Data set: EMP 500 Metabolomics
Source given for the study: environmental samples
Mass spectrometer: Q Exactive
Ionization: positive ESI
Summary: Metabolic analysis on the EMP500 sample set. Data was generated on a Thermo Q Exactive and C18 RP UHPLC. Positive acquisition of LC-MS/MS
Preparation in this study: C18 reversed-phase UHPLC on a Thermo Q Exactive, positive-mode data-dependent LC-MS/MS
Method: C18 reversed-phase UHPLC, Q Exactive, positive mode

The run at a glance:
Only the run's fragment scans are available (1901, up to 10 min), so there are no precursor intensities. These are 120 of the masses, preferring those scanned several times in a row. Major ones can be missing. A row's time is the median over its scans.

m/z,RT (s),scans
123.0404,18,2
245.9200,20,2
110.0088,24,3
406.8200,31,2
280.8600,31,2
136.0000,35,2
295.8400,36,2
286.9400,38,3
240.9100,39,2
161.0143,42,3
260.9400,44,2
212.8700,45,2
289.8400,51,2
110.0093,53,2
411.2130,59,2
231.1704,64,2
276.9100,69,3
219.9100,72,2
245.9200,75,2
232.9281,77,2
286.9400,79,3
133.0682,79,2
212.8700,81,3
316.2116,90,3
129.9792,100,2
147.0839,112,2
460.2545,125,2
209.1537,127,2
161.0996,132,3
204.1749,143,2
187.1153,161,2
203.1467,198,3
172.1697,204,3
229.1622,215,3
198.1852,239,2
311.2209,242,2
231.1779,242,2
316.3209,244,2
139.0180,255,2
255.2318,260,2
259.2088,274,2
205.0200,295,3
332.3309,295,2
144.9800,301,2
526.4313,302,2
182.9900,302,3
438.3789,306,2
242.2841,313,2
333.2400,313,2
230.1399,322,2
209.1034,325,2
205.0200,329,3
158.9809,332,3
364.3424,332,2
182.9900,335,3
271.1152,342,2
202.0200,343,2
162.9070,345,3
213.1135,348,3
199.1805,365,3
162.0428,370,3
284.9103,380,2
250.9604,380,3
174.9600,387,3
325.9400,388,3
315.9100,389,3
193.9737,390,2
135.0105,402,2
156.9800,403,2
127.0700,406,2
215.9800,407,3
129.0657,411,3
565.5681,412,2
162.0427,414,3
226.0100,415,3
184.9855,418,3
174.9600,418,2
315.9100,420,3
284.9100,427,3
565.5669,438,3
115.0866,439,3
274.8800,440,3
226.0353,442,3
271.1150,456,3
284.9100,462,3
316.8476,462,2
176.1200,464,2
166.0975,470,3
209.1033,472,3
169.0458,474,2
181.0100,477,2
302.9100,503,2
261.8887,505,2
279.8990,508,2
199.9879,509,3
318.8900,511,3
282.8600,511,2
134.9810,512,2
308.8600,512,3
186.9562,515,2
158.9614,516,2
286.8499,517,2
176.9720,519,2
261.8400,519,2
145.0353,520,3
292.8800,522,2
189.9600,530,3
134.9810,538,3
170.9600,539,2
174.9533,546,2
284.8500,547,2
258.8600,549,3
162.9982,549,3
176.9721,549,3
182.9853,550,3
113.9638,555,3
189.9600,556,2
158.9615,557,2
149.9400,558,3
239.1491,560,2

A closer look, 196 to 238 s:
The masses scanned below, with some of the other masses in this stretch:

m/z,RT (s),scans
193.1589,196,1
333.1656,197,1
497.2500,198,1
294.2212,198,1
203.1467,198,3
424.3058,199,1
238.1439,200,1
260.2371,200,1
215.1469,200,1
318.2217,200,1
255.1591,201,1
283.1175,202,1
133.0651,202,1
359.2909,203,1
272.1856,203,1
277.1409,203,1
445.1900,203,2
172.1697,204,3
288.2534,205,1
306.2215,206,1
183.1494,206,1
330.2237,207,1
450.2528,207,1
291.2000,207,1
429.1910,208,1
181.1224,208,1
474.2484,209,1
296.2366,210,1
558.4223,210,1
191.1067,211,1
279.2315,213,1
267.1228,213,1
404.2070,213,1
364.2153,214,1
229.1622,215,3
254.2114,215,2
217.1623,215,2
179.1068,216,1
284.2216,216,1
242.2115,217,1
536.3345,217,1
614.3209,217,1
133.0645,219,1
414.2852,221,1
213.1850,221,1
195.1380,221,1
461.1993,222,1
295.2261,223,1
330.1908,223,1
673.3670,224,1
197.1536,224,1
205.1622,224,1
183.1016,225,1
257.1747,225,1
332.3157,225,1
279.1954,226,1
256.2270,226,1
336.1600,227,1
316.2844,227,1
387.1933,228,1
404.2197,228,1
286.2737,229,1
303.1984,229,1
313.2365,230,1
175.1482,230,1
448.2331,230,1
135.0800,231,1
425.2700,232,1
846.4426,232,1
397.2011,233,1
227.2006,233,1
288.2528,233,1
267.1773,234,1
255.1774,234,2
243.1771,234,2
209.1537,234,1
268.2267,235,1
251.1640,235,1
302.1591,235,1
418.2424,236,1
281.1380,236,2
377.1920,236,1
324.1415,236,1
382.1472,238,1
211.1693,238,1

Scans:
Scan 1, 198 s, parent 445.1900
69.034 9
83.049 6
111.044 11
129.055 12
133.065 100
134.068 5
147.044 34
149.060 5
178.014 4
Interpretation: Small ions: 129.055 C6H9O3+, 111.044 C6H7O2+, 83.049 C5H7O+, 69.034 C4H5O+. Tentative formulas, best first: C22H29N4O4S+, score 0.36.

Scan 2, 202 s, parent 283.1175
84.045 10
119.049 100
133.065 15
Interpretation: Likely formula C14H18O6 ([M+H]+, ion C14H19O6+). Class: Benzene and substituted derivatives.
Annotated peaks:
  133.065 = C9H9O+
  119.049 = C8H7O+

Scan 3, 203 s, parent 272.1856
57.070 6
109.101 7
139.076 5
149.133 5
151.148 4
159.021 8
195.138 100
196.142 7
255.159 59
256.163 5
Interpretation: Composition C14H26NO4+; not identified further.
Annotated peaks:
  255.159 = C14H23O4+
  195.138 = C12H19O2+
  151.148 = C11H19+
  149.133 = C11H17+
  139.076 = C8H11O2+
  109.101 = C8H13+
  57.070 = C4H9+

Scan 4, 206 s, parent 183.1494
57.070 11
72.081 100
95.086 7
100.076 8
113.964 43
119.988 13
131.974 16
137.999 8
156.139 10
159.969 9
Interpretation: Likely formula C10H18N2O ([M+H]+, ion C10H19N2O+).
Annotated peaks:
  156.139 = C9H18NO+
  100.076 = C5H10NO+
  95.086 = C7H11+
  72.081 = C4H10N+
  57.070 = C4H9+

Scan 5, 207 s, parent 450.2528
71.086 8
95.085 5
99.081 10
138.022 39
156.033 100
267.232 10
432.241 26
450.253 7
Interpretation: Mass differences fit H2O to 432.241. Small ions: 99.081 C6H11O+, 71.086 C5H11+. Tentative formulas, best first: C21H40NO7S+, score 0.30.

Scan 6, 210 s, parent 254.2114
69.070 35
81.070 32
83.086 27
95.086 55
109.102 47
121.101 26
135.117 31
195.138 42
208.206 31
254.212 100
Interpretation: Composition C15H28NO2+; not identified further.
Annotated peaks:
  254.212 = C15H28NO2+ (precursor)
  208.206 = C14H26N+
  195.138 = C12H19O2+
  135.117 = C10H15+
  121.101 = C9H13+
  109.102 = C8H13+
  95.086 = C7H11+
  83.086 = C6H11+
  81.070 = C6H9+
  69.070 = C5H9+

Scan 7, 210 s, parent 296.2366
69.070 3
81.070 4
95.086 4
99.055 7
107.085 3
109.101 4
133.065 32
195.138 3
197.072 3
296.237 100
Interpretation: Small ions: 109.101 C8H13+, 107.085 C8H11+, 95.086 C7H11+, 81.070 C6H9+, 69.070 C5H9+.

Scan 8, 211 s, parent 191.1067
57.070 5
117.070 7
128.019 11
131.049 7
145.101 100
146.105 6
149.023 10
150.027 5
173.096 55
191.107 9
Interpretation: [M+H]+ of C12H14O2, probably Butylphthalide, CCCCC1OC(=O)c2ccccc21. Class: Benzofurans.
Chance of each structure for C12H14O2 [M+H]+:
  Butylphthalide, CCCCC1OC(=O)c2ccccc21 72%
  other 28%
Annotated peaks:
  191.107 = C12H15O2+ (precursor)
  173.096 = C12H13O+
  145.101 = C11H13+
  131.049 = C9H7O+
  117.070 = C9H9+
  57.070 = C4H9+

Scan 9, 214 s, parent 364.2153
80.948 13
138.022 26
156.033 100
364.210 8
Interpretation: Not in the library, but it fragments like FA 14:1 amide of taurine offset by +30.0106 = +CH2O. (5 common, 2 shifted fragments) So [M+H]+ of C17H33NO5S. The scaffold is a hypothesis.
Annotated peaks:
  156.033 = C3H10NO4S+
  138.022 = C3H8NO3S+

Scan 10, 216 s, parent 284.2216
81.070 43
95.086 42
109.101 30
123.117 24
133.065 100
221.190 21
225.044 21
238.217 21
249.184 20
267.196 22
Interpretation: Composition C16H30NO3+; not identified further.
Annotated peaks:
  267.196 = C16H27O3+
  249.184 = C16H25O2+
  238.217 = C15H28NO+
  221.190 = C15H25O+
  133.065 = C9H9O+
  123.117 = C9H15+
  109.101 = C8H13+
  95.086 = C7H11+
  81.070 = C6H9+

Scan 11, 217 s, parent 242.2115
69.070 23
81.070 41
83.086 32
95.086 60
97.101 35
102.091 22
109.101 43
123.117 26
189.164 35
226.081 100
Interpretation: Composition C14H28NO2+; not identified further.
Annotated peaks:
  189.164 = C14H21+
  123.117 = C9H15+
  109.101 = C8H13+
  97.101 = C7H13+
  95.086 = C7H11+
  83.086 = C6H11+
  81.070 = C6H9+
  69.070 = C5H9+

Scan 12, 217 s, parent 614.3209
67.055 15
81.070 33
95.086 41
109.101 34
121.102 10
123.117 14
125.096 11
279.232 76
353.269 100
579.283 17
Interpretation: Likely formula C27H48O12S ([M+NH4]+, ion C27H52NO12S+).
Annotated peaks:
  579.283 = C27H47O11S+
  353.269 = C21H37O4+
  279.232 = C18H31O2+
  125.096 = C8H13O+
  123.117 = C9H15+
  121.102 = C9H13+
  109.101 = C8H13+
  95.086 = C7H11+
  81.070 = C6H9+
  67.055 = C5H7+

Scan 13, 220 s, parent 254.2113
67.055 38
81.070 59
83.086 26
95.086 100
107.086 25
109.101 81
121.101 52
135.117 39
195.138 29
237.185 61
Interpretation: Composition C15H28NO2+; not identified further.
Annotated peaks:
  237.185 = C15H25O2+
  195.138 = C12H19O2+
  135.117 = C10H15+
  121.101 = C9H13+
  109.101 = C8H13+
  107.086 = C8H11+
  95.086 = C7H11+
  83.086 = C6H11+
  81.070 = C6H9+
  67.055 = C5H7+

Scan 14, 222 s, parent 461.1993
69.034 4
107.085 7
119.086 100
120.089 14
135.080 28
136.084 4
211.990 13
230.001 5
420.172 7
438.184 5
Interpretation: Small ions: 119.086 C9H11+, 107.085 C8H11+.

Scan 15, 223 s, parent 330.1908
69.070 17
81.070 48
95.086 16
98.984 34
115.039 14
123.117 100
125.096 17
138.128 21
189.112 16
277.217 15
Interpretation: Likely formula C16H27NO6 ([M+H]+, ion C16H28NO6+). Class: Fatty Acyls.
Annotated peaks:
  189.112 = C9H17O4+
  138.128 = C9H16N+
  125.096 = C8H13O+
  123.117 = C9H15+
  115.039 = C5H7O3+
  95.086 = C7H11+
  81.070 = C6H9+
  69.070 = C5H9+

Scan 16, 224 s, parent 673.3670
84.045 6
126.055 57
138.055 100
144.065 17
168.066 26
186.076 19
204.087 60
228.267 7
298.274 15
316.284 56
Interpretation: Small ions: 144.065 C6H10NO3+, 84.045 C4H6NO+.

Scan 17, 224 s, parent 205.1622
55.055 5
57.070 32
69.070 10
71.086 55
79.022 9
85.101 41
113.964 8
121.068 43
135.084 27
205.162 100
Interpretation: Likely formula C11H24OS ([M+H]+, ion C11H25OS+).
Annotated peaks:
  205.162 = C11H25OS+ (precursor)
  135.084 = C6H15OS+
  121.068 = C5H13OS+
  85.101 = C6H13+
  79.022 = C2H7OS+
  71.086 = C5H11+
  69.070 = C5H9+
  57.070 = C4H9+
  55.055 = C4H7+

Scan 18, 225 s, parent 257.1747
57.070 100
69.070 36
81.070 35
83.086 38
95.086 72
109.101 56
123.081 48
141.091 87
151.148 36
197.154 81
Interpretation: Likely formula C14H24O4 ([M+H]+, ion C14H25O4+).
Annotated peaks:
  197.154 = C12H21O2+
  151.148 = C11H19+
  141.091 = C8H13O2+
  123.081 = C8H11O+
  109.101 = C8H13+
  95.086 = C7H11+
  83.086 = C6H11+
  81.070 = C6H9+
  69.070 = C5H9+
  57.070 = C4H9+

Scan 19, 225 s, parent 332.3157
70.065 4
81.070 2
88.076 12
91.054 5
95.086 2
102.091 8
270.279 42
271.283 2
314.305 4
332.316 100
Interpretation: Composition C19H42NO3+; not identified further. Class: Organonitrogen compounds.
Annotated peaks:
  332.316 = C19H42NO3+ (precursor)
  314.305 = C19H40NO2+
  270.279 = C17H36NO+
  102.091 = C5H12NO+
  95.086 = C7H11+
  91.054 = C7H7+
  88.076 = C4H10NO+
  81.070 = C6H9+
  70.065 = C4H8N+

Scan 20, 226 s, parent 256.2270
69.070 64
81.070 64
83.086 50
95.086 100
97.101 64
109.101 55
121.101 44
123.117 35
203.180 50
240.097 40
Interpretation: Composition C15H30NO2+; not identified further.
Annotated peaks:
  203.180 = C15H23+
  123.117 = C9H15+
  121.101 = C9H13+
  109.101 = C8H13+
  97.101 = C7H13+
  95.086 = C7H11+
  83.086 = C6H11+
  81.070 = C6H9+
  69.070 = C5H9+

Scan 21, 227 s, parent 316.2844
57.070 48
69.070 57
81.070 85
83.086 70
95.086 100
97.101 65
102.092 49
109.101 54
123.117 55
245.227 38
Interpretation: Composition C18H38NO3+; not identified further.
Annotated peaks:
  245.227 = C18H29+
  123.117 = C9H15+
  109.101 = C8H13+
  97.101 = C7H13+
  95.086 = C7H11+
  83.086 = C6H11+
  81.070 = C6H9+
  69.070 = C5H9+
  57.070 = C4H9+

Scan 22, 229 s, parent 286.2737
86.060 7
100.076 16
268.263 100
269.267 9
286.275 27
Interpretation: Likely formula C17H35NO2 ([M+H]+, ion C17H36NO2+).
Annotated peaks:
  286.275 = C17H36NO2+ (precursor)
  268.263 = C17H34NO+
  100.076 = C5H10NO+
  86.060 = C4H8NO+

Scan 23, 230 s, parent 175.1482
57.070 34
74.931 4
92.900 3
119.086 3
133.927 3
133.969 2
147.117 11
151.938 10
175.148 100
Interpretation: Composition C13H19+; not identified further.
Annotated peaks:
  175.148 = C13H19+ (precursor)
  147.117 = C11H15+
  119.086 = C9H11+
  57.070 = C4H9+

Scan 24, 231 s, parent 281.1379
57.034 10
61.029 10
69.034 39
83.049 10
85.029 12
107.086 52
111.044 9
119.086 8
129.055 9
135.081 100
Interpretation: Composition C15H21O5+; not identified further.
Chance of each structure for C15H22O6 [M+H-H2O]+:
  Cc1ccc(C2OC(CO)C(O)C(C(O)CO)O2)cc1C 27%
  Cc1ccc(C2OCC(O)C(C(O)C(O)CO)O2)cc1C 9%
  Cc1ccc(C2OCC(O)C(C(O)C(O)CO)O2)c(C)c1 7%
  other 57%
Annotated peaks:
  135.081 = C9H11O+
  129.055 = C6H9O3+
  119.086 = C9H11+
  111.044 = C6H7O2+
  107.086 = C8H11+
  85.029 = C4H5O2+
  83.049 = C5H7O+
  69.034 = C4H5O+
  61.029 = C2H5O2+
  57.034 = C3H5O+

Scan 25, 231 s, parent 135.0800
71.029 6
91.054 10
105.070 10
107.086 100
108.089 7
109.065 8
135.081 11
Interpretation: Likely formula C9H10O ([M+H]+, ion C9H11O+). Class: Benzene and substituted derivatives.
Chance of each structure for C9H10O [M+H]+:
  3,4-Dimethylbenzaldehyde, Cc1ccc(C=O)cc1C 15%
  2,4-Dimethylbenzaldehyde, Cc1ccc(C=O)c(C)c1 7%
  3,5-Dimethylbenzaldehyde, Cc1cc(C)cc(C=O)c1 4%
  other 74%
Annotated peaks:
  135.081 = C9H11O+ (precursor)
  109.065 = C7H9O+
  107.086 = C8H11+
  105.070 = C8H9+
  91.054 = C7H7+

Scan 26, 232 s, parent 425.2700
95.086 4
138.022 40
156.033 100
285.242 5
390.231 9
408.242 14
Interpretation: Ion formula probably C27H37O4+. A better scan would help confirm this. Some main peaks are unassigned, so the spectrum may be mixed.

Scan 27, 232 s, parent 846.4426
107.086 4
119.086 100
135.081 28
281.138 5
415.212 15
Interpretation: Ion formula probably C48H64NO12+. This ion alone may not settle the call.
Annotated peaks:
  415.212 = C24H31O6+
  281.138 = C15H21O5+
  135.081 = C9H11O+
  119.086 = C9H11+
  107.086 = C8H11+

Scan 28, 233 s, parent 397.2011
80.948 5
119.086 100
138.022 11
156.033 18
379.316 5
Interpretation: Ion formula probably C24H29O5+.
Annotated peaks:
  119.086 = C9H11+

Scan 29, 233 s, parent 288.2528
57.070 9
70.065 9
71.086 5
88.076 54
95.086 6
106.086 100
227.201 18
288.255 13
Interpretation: [M+H]+ of Lauryl diethanolamide (C16H33NO3); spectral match. CCCCCCCCCCCC(=O)N(CCO)CCO Chain isomers are possible. Compound class: Lipids and lipid-like molecules / Fatty Acyls.
Annotated peaks:
  288.255 = C16H34NO3+ (precursor)
  227.201 = C14H27O2+
  106.086 = C4H12NO2+
  95.086 = C7H11+
  88.076 = C4H10NO+
  71.086 = C5H11+
  70.065 = C4H8N+
  57.070 = C4H9+

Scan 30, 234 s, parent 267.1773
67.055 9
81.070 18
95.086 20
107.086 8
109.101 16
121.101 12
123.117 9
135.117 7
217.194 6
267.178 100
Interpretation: Ion formula probably C16H27OS+. A better scan would help confirm this.
Annotated peaks:
  267.178 = C16H27OS+ (precursor)
  217.194 = C16H25+
  135.117 = C10H15+
  123.117 = C9H15+
  121.101 = C9H13+
  109.101 = C8H13+
  107.086 = C8H11+
  95.086 = C7H11+
  81.070 = C6H9+
  67.055 = C5H7+

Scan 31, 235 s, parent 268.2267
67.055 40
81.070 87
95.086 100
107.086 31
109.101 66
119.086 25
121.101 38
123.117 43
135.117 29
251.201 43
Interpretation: Composition C16H30NO2+; not identified further.
Annotated peaks:
  251.201 = C16H27O2+
  135.117 = C10H15+
  123.117 = C9H15+
  121.101 = C9H13+
  119.086 = C9H11+
  109.101 = C8H13+
  107.086 = C8H11+
  95.086 = C7H11+
  81.070 = C6H9+
  67.055 = C5H7+

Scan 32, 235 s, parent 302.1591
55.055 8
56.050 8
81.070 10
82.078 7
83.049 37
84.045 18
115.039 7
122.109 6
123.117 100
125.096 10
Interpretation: Composition C14H24NO6+; not identified further.
Annotated peaks:
  125.096 = C8H13O+
  123.117 = C9H15+
  115.039 = C5H7O3+
  84.045 = C4H6NO+
  83.049 = C5H7O+
  81.070 = C6H9+
  56.050 = C3H6N+
  55.055 = C4H7+

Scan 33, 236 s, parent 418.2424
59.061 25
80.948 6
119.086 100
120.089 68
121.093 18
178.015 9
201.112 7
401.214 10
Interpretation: Ion formula probably C20H36NO8+. This ion alone may not settle the call.

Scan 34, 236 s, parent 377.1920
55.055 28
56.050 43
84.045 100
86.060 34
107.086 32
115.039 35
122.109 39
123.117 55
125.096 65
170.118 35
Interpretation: Ion formula probably C19H30NaO6+. A better scan would help confirm this.
Annotated peaks:
  125.096 = C8H13O+
  123.117 = C9H15+
  115.039 = C5H7O3+
  107.086 = C8H11+
  55.055 = C4H7+

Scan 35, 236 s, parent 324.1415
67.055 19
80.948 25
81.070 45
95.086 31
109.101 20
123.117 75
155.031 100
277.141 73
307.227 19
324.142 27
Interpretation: Likely formula C14H23NO6 ([M+Na]+, ion C14H23NNaO6+).
Annotated peaks:
  324.142 = C14H23NNaO6+ (precursor)
  155.031 = C5H8NaO4+
  123.117 = C9H15+
  109.101 = C8H13+
  95.086 = C7H11+
  81.070 = C6H9+
  67.055 = C5H7+

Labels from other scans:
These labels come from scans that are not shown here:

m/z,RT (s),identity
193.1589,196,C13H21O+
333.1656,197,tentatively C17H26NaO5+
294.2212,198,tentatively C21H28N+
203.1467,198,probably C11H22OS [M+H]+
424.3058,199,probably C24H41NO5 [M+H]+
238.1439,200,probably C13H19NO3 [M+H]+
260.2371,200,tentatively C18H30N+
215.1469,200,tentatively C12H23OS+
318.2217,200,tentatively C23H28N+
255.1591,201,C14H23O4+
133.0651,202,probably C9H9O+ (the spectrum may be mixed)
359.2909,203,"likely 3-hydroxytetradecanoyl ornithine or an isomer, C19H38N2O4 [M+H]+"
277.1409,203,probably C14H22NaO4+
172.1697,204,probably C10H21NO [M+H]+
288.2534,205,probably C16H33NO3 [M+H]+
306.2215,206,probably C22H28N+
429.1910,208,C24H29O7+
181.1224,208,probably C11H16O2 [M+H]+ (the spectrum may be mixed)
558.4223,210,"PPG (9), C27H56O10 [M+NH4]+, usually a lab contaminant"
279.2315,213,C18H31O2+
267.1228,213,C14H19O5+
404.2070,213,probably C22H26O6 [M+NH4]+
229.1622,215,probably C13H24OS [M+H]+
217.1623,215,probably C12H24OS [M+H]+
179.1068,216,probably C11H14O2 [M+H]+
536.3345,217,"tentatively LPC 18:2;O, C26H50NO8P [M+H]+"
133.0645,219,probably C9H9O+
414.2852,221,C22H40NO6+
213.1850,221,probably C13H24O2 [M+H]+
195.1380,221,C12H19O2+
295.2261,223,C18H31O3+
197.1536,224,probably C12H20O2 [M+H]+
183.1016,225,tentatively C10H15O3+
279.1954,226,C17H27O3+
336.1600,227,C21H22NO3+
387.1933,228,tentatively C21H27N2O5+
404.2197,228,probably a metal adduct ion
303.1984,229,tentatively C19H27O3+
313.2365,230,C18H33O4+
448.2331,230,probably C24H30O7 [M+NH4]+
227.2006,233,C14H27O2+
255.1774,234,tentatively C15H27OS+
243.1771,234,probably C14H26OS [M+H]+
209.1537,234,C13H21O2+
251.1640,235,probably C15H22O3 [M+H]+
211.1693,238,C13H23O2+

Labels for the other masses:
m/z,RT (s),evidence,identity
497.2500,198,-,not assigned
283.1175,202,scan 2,probably C14H18O6 [M+H]+
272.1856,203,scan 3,C14H26NO4+
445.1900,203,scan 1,not assigned
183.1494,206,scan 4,probably C10H18N2O [M+H]+
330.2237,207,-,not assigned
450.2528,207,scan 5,not assigned
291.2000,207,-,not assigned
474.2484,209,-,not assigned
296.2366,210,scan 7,not assigned
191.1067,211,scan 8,"likely Butylphthalide, C12H14O2 [M+H]+"
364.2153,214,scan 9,probably C17H33NO5S [M+H]+
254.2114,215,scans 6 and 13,C15H28NO2+
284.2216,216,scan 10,C16H30NO3+
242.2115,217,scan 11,C14H28NO2+
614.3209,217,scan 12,probably C27H48O12S [M+NH4]+
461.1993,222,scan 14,not assigned
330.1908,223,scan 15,probably C16H27NO6 [M+H]+
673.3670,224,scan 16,not assigned
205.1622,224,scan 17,probably C11H24OS [M+H]+
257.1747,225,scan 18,probably C14H24O4 [M+H]+
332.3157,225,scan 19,C19H42NO3+
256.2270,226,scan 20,C15H30NO2+
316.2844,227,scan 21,C18H38NO3+
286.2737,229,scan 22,probably C17H35NO2 [M+H]+
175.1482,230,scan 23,C13H19+
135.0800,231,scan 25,probably C9H10O [M+H]+
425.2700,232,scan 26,tentatively C27H37O4+ (the spectrum may be mixed)
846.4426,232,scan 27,tentatively C48H64NO12+
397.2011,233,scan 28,tentatively C24H29O5+
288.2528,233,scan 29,"putatively Lauryl diethanolamide or an isomer, C16H33NO3 [M+H]+, usually a lab contaminant"
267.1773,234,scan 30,tentatively C16H27OS+
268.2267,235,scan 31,C16H30NO2+
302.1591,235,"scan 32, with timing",probably [M+H]+ of the molecule that gives 324.1415 (C14H23NO6)
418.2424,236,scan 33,tentatively C20H36NO8+
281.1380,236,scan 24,C15H21O5+
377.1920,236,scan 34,tentatively C19H30NaO6+
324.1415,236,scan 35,probably C14H23NO6 [M+Na]+
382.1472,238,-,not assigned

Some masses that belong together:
- At 236 s, 2 masses probably come from one molecule, C14H23NO6: 324.1415 [M+Na]+ and 302.1591 [M+H]+.